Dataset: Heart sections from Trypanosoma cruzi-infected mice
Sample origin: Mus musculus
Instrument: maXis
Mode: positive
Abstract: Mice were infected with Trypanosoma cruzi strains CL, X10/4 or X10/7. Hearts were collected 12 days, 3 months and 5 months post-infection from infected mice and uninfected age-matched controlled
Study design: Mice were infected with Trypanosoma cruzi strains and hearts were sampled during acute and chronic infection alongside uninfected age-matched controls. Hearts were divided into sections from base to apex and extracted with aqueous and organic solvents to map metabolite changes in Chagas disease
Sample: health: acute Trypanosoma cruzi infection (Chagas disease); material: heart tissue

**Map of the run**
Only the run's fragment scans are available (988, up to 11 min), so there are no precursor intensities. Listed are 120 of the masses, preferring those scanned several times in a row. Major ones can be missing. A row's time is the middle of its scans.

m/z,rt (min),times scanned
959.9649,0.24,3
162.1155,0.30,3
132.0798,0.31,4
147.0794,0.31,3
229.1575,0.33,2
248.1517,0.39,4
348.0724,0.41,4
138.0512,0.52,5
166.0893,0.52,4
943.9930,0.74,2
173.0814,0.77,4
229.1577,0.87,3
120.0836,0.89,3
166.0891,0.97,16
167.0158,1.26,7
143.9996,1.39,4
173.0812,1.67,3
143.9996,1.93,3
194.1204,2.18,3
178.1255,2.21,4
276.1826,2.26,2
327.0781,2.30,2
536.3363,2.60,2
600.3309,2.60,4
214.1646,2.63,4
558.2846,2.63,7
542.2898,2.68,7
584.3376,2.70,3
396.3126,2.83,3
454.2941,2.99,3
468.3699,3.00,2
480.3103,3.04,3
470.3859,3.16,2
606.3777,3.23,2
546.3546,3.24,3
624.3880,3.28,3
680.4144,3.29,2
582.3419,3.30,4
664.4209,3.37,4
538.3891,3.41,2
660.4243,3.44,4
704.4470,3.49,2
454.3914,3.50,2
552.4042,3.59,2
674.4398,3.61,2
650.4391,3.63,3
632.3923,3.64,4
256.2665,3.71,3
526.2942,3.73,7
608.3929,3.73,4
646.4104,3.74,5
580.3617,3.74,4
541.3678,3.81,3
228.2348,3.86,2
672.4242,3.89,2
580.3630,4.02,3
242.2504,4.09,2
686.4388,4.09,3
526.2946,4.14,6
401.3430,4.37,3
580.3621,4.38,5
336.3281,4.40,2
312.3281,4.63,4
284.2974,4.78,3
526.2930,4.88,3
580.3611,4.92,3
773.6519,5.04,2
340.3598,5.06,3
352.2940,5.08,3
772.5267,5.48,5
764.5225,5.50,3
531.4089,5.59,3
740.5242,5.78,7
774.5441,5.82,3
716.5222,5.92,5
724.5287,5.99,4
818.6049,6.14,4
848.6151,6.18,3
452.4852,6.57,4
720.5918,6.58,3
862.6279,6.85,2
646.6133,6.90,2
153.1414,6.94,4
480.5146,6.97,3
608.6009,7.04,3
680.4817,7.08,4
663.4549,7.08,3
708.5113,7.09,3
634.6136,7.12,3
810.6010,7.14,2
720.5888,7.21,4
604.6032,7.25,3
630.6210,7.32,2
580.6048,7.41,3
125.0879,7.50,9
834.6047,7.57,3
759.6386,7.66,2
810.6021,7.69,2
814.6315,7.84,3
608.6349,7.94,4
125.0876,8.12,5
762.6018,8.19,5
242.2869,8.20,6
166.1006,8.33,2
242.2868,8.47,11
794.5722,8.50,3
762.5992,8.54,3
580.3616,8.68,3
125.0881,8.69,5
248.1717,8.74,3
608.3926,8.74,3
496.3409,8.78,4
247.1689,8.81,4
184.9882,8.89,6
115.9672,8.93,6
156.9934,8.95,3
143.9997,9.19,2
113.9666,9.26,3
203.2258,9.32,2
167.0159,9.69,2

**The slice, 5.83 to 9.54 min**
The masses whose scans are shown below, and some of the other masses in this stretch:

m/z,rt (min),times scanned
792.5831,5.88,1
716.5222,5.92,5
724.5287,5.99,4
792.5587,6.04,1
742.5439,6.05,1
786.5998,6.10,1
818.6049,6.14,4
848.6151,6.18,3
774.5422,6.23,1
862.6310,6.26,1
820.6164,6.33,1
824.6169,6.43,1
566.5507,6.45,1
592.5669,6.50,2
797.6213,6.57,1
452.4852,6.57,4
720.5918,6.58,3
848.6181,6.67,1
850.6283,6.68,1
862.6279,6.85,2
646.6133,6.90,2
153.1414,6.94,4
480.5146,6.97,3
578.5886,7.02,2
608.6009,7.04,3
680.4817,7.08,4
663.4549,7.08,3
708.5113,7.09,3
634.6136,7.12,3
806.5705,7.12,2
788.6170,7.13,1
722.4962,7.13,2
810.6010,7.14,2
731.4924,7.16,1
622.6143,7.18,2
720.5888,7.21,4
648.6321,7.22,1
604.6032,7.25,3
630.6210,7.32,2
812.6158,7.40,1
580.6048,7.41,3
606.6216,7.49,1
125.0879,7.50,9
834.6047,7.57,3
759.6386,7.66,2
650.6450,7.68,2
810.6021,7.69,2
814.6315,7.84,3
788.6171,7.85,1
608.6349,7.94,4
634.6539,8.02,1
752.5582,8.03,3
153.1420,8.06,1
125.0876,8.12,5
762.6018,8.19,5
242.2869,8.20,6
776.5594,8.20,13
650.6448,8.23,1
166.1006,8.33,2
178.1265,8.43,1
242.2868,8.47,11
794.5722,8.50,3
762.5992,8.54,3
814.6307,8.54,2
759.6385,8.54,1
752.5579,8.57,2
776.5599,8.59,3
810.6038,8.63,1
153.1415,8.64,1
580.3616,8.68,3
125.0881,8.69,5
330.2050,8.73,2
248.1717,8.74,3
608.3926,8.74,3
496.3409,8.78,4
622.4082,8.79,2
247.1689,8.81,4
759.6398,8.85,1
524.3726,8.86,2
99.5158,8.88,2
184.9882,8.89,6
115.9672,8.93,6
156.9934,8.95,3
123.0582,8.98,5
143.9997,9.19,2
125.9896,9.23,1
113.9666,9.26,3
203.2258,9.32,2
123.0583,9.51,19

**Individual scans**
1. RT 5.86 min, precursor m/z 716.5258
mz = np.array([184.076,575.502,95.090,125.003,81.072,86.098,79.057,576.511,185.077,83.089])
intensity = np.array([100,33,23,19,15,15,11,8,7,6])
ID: Composition C39H75NO8P+; not identified further. Estimated probability 0.98. Likely class: Glycerophospholipids. A better scan would help confirm this.
Assigned peaks:
  576.511 C33H71NO4P+
  575.502 C37H67O4+

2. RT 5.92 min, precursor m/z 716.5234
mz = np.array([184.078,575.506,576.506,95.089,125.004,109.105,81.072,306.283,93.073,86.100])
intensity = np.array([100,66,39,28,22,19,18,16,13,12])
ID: Composition C39H75NO8P+; not identified further. A better scan would help confirm this. Much of the strong signal is not assigned to this ion.

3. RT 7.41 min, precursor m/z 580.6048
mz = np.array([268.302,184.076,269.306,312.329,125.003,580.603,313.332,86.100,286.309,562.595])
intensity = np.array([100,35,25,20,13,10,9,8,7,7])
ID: C38H78NO2+ fits the precursor's mass; [M+H]+ of C38H77NO2. Structure not assigned.
Assigned peaks:
  580.603 C38H78NO2+ (precursor)
  562.595 C38H76NO+
  312.329 C20H42NO+
  286.309 C18H40NO+
  268.302 C18H38N+

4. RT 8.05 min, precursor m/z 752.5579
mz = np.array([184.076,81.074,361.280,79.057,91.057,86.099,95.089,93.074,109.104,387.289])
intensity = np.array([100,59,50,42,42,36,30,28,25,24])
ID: Tentative composition C43H79NO7P+.

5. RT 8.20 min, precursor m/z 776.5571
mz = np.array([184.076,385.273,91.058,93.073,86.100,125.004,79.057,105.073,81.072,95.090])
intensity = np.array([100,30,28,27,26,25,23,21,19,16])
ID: Tentative composition C45H79NO7P+. Much of the strong signal is not assigned to this ion.

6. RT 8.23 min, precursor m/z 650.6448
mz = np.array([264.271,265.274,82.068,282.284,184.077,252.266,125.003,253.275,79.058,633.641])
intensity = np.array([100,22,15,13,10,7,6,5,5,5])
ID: C42H84NO3+; most likely C42H83NO3 as [M+H]+. No structure assigned. Estimated probability 0.92. Likely class: Sphingolipids. A better scan would help confirm this.
Assigned peaks:
  264.271 C18H34N+

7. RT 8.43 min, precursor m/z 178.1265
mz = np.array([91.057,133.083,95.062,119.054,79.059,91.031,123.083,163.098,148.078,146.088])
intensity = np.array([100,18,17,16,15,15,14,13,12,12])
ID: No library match. Formula candidates: C8H20NOS+ 0.24. Mass differences fit C3H9N to 119.054.

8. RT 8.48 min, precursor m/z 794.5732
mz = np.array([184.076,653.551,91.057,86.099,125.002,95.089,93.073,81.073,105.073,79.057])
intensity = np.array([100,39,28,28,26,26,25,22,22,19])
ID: Composition C45H81NO8P+; not identified further.

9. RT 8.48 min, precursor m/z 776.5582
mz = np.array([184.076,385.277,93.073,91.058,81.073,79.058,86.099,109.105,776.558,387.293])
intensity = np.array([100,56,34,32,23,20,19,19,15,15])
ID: Composition C45H79NO7P+; not identified further. Estimated probability 0.95. Likely class: Glycerophospholipids. A better scan would help confirm this.

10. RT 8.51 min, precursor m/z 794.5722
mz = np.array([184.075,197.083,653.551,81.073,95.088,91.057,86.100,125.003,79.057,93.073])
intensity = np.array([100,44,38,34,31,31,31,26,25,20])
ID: Composition C45H81NO8P+; not identified further. A better scan would help confirm this.

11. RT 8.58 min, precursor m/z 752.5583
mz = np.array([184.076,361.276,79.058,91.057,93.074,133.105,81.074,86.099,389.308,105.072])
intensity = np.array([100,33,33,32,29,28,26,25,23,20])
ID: Composition C43H79NO7P+; not identified further. Much of the strong signal is not assigned to this ion.

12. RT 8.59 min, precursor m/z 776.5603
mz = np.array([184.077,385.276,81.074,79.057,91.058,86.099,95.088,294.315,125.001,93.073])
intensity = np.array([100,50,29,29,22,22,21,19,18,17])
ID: Composition C45H79NO7P+; not identified further. Estimated probability 0.97. Likely class: Glycerophospholipids. A better scan would help confirm this.
Assigned peaks:
  385.276 C25H37O3+
  294.315 C20H40N+

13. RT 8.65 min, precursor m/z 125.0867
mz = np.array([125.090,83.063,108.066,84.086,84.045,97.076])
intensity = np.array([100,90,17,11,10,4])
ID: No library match. No confident formula.

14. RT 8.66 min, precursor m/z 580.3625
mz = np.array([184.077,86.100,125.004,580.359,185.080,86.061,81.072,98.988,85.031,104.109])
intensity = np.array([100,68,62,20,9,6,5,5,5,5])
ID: C28H55NO9P+; most likely C28H54NO9P as [M+H]+. No structure assigned. Estimated probability 0.80. Likely class: Glycerophospholipids. A better scan would help confirm this.
Assigned peaks:
  580.359 C28H55NO9P+ (precursor)
  86.061 C4H8NO+

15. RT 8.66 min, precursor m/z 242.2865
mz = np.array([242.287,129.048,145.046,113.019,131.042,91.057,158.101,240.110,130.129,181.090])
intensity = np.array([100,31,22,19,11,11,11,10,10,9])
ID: Composition C16H36N+; not identified further. A better scan would help confirm this. Much of the strong signal is not assigned to this ion.

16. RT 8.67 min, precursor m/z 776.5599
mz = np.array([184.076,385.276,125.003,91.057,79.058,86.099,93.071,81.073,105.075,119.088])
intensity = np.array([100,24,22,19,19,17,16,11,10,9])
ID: Tentative composition C45H79NO7P+. Estimated probability 0.89. Likely class: Glycerophospholipids. A better scan would help confirm this.
Assigned peaks:
  385.276 C25H37O3+
  93.071 C7H9+

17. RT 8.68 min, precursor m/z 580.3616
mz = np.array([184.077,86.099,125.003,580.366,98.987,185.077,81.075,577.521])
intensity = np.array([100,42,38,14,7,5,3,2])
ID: C28H55NO9P+; most likely C28H54NO9P as [M+H]+. No structure assigned. Estimated probability 0.91. Likely class: Glycerophospholipids.

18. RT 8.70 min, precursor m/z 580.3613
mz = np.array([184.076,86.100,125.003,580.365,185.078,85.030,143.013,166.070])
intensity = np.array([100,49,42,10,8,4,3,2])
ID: C28H55NO9P+; most likely C28H54NO9P as [M+H]+. No structure assigned. Estimated probability 0.80. Likely class: Glycerophospholipids. A better scan would help confirm this.

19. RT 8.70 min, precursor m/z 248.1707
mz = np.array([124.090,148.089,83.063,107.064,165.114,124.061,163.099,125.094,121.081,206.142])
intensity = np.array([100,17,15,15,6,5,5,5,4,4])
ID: Composition C12H19N6+; not identified further. The selected precursor is its M+1 isotope peak.

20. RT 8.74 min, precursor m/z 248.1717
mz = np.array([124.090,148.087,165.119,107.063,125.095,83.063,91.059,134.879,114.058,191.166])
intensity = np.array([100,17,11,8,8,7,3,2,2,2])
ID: Tentative composition C12H19N6+. The selected precursor is its M+1 isotope peak.

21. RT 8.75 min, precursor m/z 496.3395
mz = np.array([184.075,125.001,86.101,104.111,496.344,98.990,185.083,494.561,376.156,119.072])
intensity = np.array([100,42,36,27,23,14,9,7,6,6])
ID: Composition C24H51NO7P+; not identified further. Estimated probability 0.97. Likely class: Glycerophospholipids. A better scan would help confirm this.

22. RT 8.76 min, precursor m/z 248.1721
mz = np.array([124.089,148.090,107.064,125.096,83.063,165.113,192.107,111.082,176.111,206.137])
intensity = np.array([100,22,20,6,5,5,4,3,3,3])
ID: Tentative composition C12H19N6+. The selected precursor is its M+1 isotope peak.

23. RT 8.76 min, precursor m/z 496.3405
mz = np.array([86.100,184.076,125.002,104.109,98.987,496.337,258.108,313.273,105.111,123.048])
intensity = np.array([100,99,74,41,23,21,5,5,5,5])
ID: Composition C24H51NO7P+; not identified further. Estimated probability 1.00. Likely class: Glycerophospholipids.
Assigned peaks:
  496.337 C24H51NO7P+ (precursor)
  313.273 C19H37O3+

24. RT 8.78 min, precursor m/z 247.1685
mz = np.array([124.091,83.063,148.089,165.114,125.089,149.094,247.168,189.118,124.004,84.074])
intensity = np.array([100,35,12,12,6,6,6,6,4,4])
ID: Composition C12H19N6+; not identified further. A better scan would help confirm this. Much of the strong signal is not assigned to this ion.

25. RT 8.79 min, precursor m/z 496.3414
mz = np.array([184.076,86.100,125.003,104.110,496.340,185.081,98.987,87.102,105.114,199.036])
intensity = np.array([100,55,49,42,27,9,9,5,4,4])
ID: Composition C24H51NO7P+; not identified further. Estimated probability 0.97. Likely class: Glycerophospholipids. A better scan would help confirm this.

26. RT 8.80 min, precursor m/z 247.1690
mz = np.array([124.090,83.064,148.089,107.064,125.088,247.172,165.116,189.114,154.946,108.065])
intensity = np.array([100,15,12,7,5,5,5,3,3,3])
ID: Tentative composition C12H19N6+. A better scan would help confirm this. Much of the strong signal is not assigned to this ion.

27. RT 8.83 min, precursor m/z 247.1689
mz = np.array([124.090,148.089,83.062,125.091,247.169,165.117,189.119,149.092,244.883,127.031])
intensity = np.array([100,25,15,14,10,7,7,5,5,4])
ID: Composition C12H19N6+; not identified further. A better scan would help confirm this. Much of the strong signal is not assigned to this ion.

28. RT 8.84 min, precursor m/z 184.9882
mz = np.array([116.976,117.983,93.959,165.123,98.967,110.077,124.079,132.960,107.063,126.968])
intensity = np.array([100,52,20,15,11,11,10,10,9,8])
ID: Reads as inorganic or metal-containing ion. A better scan would help confirm this. Estimated probability 0.73.

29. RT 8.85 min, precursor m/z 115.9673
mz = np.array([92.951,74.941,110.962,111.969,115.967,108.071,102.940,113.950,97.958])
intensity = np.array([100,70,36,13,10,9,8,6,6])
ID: Reads as inorganic or metal-containing ion. Estimated probability 0.80.

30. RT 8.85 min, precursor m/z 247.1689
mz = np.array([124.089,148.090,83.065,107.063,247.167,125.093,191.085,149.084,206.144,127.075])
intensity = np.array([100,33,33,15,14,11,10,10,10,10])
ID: Composition C12H19N6+; not identified further. A better scan would help confirm this. Much of the strong signal is not assigned to this ion.

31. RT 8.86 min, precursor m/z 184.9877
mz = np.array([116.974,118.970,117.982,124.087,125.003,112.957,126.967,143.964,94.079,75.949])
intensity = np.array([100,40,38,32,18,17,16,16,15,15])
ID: Reads as inorganic or metal-containing ion. A better scan would help confirm this. Estimated probability 0.68.

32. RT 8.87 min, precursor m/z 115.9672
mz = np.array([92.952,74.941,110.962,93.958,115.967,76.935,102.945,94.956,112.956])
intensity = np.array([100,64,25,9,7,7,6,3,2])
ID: Reads as inorganic or metal-containing ion. Estimated probability 0.80.

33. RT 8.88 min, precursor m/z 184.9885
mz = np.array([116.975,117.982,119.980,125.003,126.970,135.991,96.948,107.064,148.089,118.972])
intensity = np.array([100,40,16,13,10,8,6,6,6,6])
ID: Reads as inorganic or metal-containing ion. A better scan would help confirm this. Estimated probability 0.75.

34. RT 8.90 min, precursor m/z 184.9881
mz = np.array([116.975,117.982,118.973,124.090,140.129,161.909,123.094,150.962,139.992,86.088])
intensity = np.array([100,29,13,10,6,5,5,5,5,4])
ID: Reads as inorganic or metal-containing ion. A better scan would help confirm this. Estimated probability 0.77.

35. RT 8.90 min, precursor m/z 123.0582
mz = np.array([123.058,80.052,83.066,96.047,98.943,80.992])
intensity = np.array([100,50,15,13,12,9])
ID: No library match. No confident formula. Mass differences fit HCN to 96.047, HNCO to 80.052.

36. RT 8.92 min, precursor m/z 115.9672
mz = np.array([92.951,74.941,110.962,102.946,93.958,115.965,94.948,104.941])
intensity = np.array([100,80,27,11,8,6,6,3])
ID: Reads as inorganic or metal-containing ion. Estimated probability 0.80.

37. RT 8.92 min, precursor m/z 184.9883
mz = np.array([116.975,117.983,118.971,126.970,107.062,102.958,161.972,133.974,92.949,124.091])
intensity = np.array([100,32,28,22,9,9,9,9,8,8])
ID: Reads as inorganic or metal-containing ion. Estimated probability 0.80.

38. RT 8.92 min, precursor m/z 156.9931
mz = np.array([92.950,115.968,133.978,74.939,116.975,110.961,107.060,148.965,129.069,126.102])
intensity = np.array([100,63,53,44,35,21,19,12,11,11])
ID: Reads as inorganic or metal-containing ion. Estimated probability 0.80.

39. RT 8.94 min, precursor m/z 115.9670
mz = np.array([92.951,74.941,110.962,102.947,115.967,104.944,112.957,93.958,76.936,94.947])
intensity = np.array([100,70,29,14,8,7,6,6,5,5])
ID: Reads as inorganic or metal-containing ion. Estimated probability 0.80.

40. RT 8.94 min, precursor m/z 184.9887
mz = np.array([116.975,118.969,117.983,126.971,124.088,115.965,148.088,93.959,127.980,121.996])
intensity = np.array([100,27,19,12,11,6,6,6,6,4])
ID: Reads as inorganic or metal-containing ion. Estimated probability 0.80.

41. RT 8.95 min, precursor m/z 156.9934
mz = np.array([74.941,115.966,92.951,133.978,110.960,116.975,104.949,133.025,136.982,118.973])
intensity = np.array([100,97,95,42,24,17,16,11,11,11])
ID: Reads as inorganic or metal-containing ion. Estimated probability 0.80.

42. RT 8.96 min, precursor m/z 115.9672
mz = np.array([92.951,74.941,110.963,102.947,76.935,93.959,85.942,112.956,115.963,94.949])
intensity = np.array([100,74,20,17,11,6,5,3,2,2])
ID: Reads as inorganic or metal-containing ion. Estimated probability 0.80.

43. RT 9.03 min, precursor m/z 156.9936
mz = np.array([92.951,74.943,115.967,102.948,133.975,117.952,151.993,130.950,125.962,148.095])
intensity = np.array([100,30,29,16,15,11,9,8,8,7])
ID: Reads as inorganic or metal-containing ion. A better scan would help confirm this. Estimated probability 0.72.

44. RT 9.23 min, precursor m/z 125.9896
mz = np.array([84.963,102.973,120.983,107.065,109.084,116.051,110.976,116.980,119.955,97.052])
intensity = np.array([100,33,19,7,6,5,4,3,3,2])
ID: Reads as inorganic or metal-containing ion. Estimated probability 0.80.

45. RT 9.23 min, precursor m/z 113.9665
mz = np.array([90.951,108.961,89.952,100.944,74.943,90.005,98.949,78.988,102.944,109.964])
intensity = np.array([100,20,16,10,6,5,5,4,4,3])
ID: Reads as inorganic or metal-containing ion. A better scan would help confirm this. Estimated probability 0.74.

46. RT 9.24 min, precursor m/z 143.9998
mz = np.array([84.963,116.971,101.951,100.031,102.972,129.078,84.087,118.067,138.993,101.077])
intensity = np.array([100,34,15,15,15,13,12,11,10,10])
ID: Reads as inorganic or metal-containing ion. A better scan would help confirm this. Estimated probability 0.66.

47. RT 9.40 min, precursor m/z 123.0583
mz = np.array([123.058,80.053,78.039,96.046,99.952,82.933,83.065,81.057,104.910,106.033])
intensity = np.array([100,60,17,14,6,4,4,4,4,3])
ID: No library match. No confident formula. Mass differences fit HNCO to 80.053. Low-mass fragments fit 96.046 C5H6NO+.

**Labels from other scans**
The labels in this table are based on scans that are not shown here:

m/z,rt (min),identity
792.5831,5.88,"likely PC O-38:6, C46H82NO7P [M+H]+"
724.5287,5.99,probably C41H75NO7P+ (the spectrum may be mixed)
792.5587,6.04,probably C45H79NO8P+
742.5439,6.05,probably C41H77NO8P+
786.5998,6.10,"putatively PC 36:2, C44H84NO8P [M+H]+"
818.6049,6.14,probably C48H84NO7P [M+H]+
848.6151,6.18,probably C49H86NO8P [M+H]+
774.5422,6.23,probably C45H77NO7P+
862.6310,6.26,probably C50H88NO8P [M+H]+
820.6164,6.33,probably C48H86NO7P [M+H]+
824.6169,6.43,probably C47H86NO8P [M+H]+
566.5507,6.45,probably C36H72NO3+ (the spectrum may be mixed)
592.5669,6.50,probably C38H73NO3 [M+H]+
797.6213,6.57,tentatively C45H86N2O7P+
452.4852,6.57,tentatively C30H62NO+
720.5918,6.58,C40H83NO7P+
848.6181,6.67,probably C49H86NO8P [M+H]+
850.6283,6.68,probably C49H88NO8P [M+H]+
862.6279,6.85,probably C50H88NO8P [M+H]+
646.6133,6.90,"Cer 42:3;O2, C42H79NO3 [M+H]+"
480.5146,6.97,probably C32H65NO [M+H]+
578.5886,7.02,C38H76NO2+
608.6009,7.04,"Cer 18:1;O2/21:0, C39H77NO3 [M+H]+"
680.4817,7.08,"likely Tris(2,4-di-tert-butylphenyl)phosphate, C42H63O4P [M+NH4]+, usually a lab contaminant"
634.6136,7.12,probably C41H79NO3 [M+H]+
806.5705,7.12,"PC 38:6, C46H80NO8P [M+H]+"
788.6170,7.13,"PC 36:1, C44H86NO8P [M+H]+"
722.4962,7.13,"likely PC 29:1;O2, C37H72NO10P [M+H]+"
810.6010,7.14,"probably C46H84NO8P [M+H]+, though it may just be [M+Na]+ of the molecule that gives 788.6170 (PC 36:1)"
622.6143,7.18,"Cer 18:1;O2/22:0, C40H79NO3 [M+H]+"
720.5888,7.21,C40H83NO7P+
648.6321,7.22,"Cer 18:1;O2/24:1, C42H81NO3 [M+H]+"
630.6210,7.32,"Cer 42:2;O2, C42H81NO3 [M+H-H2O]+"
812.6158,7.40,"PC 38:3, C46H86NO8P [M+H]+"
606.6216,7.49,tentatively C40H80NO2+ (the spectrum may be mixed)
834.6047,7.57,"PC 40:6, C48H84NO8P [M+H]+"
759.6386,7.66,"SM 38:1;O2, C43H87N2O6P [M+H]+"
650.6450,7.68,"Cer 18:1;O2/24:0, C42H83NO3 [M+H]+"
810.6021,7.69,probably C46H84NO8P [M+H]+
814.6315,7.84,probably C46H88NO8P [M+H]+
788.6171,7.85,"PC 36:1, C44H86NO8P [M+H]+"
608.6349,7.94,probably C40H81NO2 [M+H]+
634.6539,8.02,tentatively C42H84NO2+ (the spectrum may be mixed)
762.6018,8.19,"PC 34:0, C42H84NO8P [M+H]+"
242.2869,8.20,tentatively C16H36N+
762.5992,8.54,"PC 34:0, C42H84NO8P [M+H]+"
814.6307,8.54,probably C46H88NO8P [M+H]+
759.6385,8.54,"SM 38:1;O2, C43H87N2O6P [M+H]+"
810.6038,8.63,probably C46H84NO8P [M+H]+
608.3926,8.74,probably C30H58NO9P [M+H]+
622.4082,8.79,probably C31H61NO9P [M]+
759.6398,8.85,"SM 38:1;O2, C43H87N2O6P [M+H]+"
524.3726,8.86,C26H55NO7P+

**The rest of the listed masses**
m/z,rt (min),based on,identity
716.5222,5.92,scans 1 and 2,probably C39H75NO8P+
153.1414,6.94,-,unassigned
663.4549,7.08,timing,"probably [M+H]+ of the molecule that gives 680.4817 (likely Tris(2,4-di-tert-butylphenyl)phosphate), usually a lab contaminant"
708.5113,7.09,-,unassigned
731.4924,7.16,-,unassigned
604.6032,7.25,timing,probably [M+H-H2O]+ of the molecule that gives 622.6143 (Cer 18:1;O2/22:0)
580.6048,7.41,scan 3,probably C38H77NO2 [M+H]+
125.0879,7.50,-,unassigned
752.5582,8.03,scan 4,tentatively C43H79NO7P+
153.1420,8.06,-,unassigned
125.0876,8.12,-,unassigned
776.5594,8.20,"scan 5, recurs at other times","tentatively C45H79NO7P+ (the spectrum may be mixed) (perhaps background, or a peak's tail)"
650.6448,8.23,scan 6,probably C42H83NO3 [M+H]+
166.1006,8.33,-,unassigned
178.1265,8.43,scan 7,unassigned
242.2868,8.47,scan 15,probably C16H36N+ (the spectrum may be mixed)
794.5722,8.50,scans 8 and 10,probably C45H81NO8P+
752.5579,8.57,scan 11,probably C43H79NO7P+ (the spectrum may be mixed)
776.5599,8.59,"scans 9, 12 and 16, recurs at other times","probably C45H79NO7P+ (perhaps background, or a peak's tail)"
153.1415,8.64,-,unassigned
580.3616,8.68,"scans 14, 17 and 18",probably C28H54NO9P [M+H]+
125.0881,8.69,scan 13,unassigned
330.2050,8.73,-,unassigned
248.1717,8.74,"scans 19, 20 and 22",perhaps an isotope peak of C12H19N6+
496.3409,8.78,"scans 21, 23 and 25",probably C24H51NO7P+
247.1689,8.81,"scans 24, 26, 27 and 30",probably C12H19N6+ (the spectrum may be mixed)
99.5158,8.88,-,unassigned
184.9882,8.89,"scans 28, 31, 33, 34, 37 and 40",probably an inorganic or metal-containing ion
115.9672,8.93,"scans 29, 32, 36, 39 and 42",probably an inorganic or metal-containing ion
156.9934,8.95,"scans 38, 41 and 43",probably an inorganic or metal-containing ion
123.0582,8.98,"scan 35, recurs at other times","unassigned (perhaps background, or a peak's tail)"
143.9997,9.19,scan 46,probably an inorganic or metal-containing ion
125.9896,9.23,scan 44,probably an inorganic or metal-containing ion
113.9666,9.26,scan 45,probably an inorganic or metal-containing ion
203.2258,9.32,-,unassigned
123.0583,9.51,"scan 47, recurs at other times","unassigned (perhaps background, or a peak's tail)"

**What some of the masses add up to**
- At 7.08 min, 2 masses probably come from one molecule, likely Tris(2,4-di-tert-butylphenyl)phosphate (C42H63O4P), usually a lab contaminant: 680.4817 [M+NH4]+ and 663.4549 [M+H]+.
- At 7.18 min, 2 masses probably come from one molecule, Cer 18:1;O2/22:0 (C40H79NO3): 622.6143 [M+H]+ and 604.6032 [M+H-H2O]+.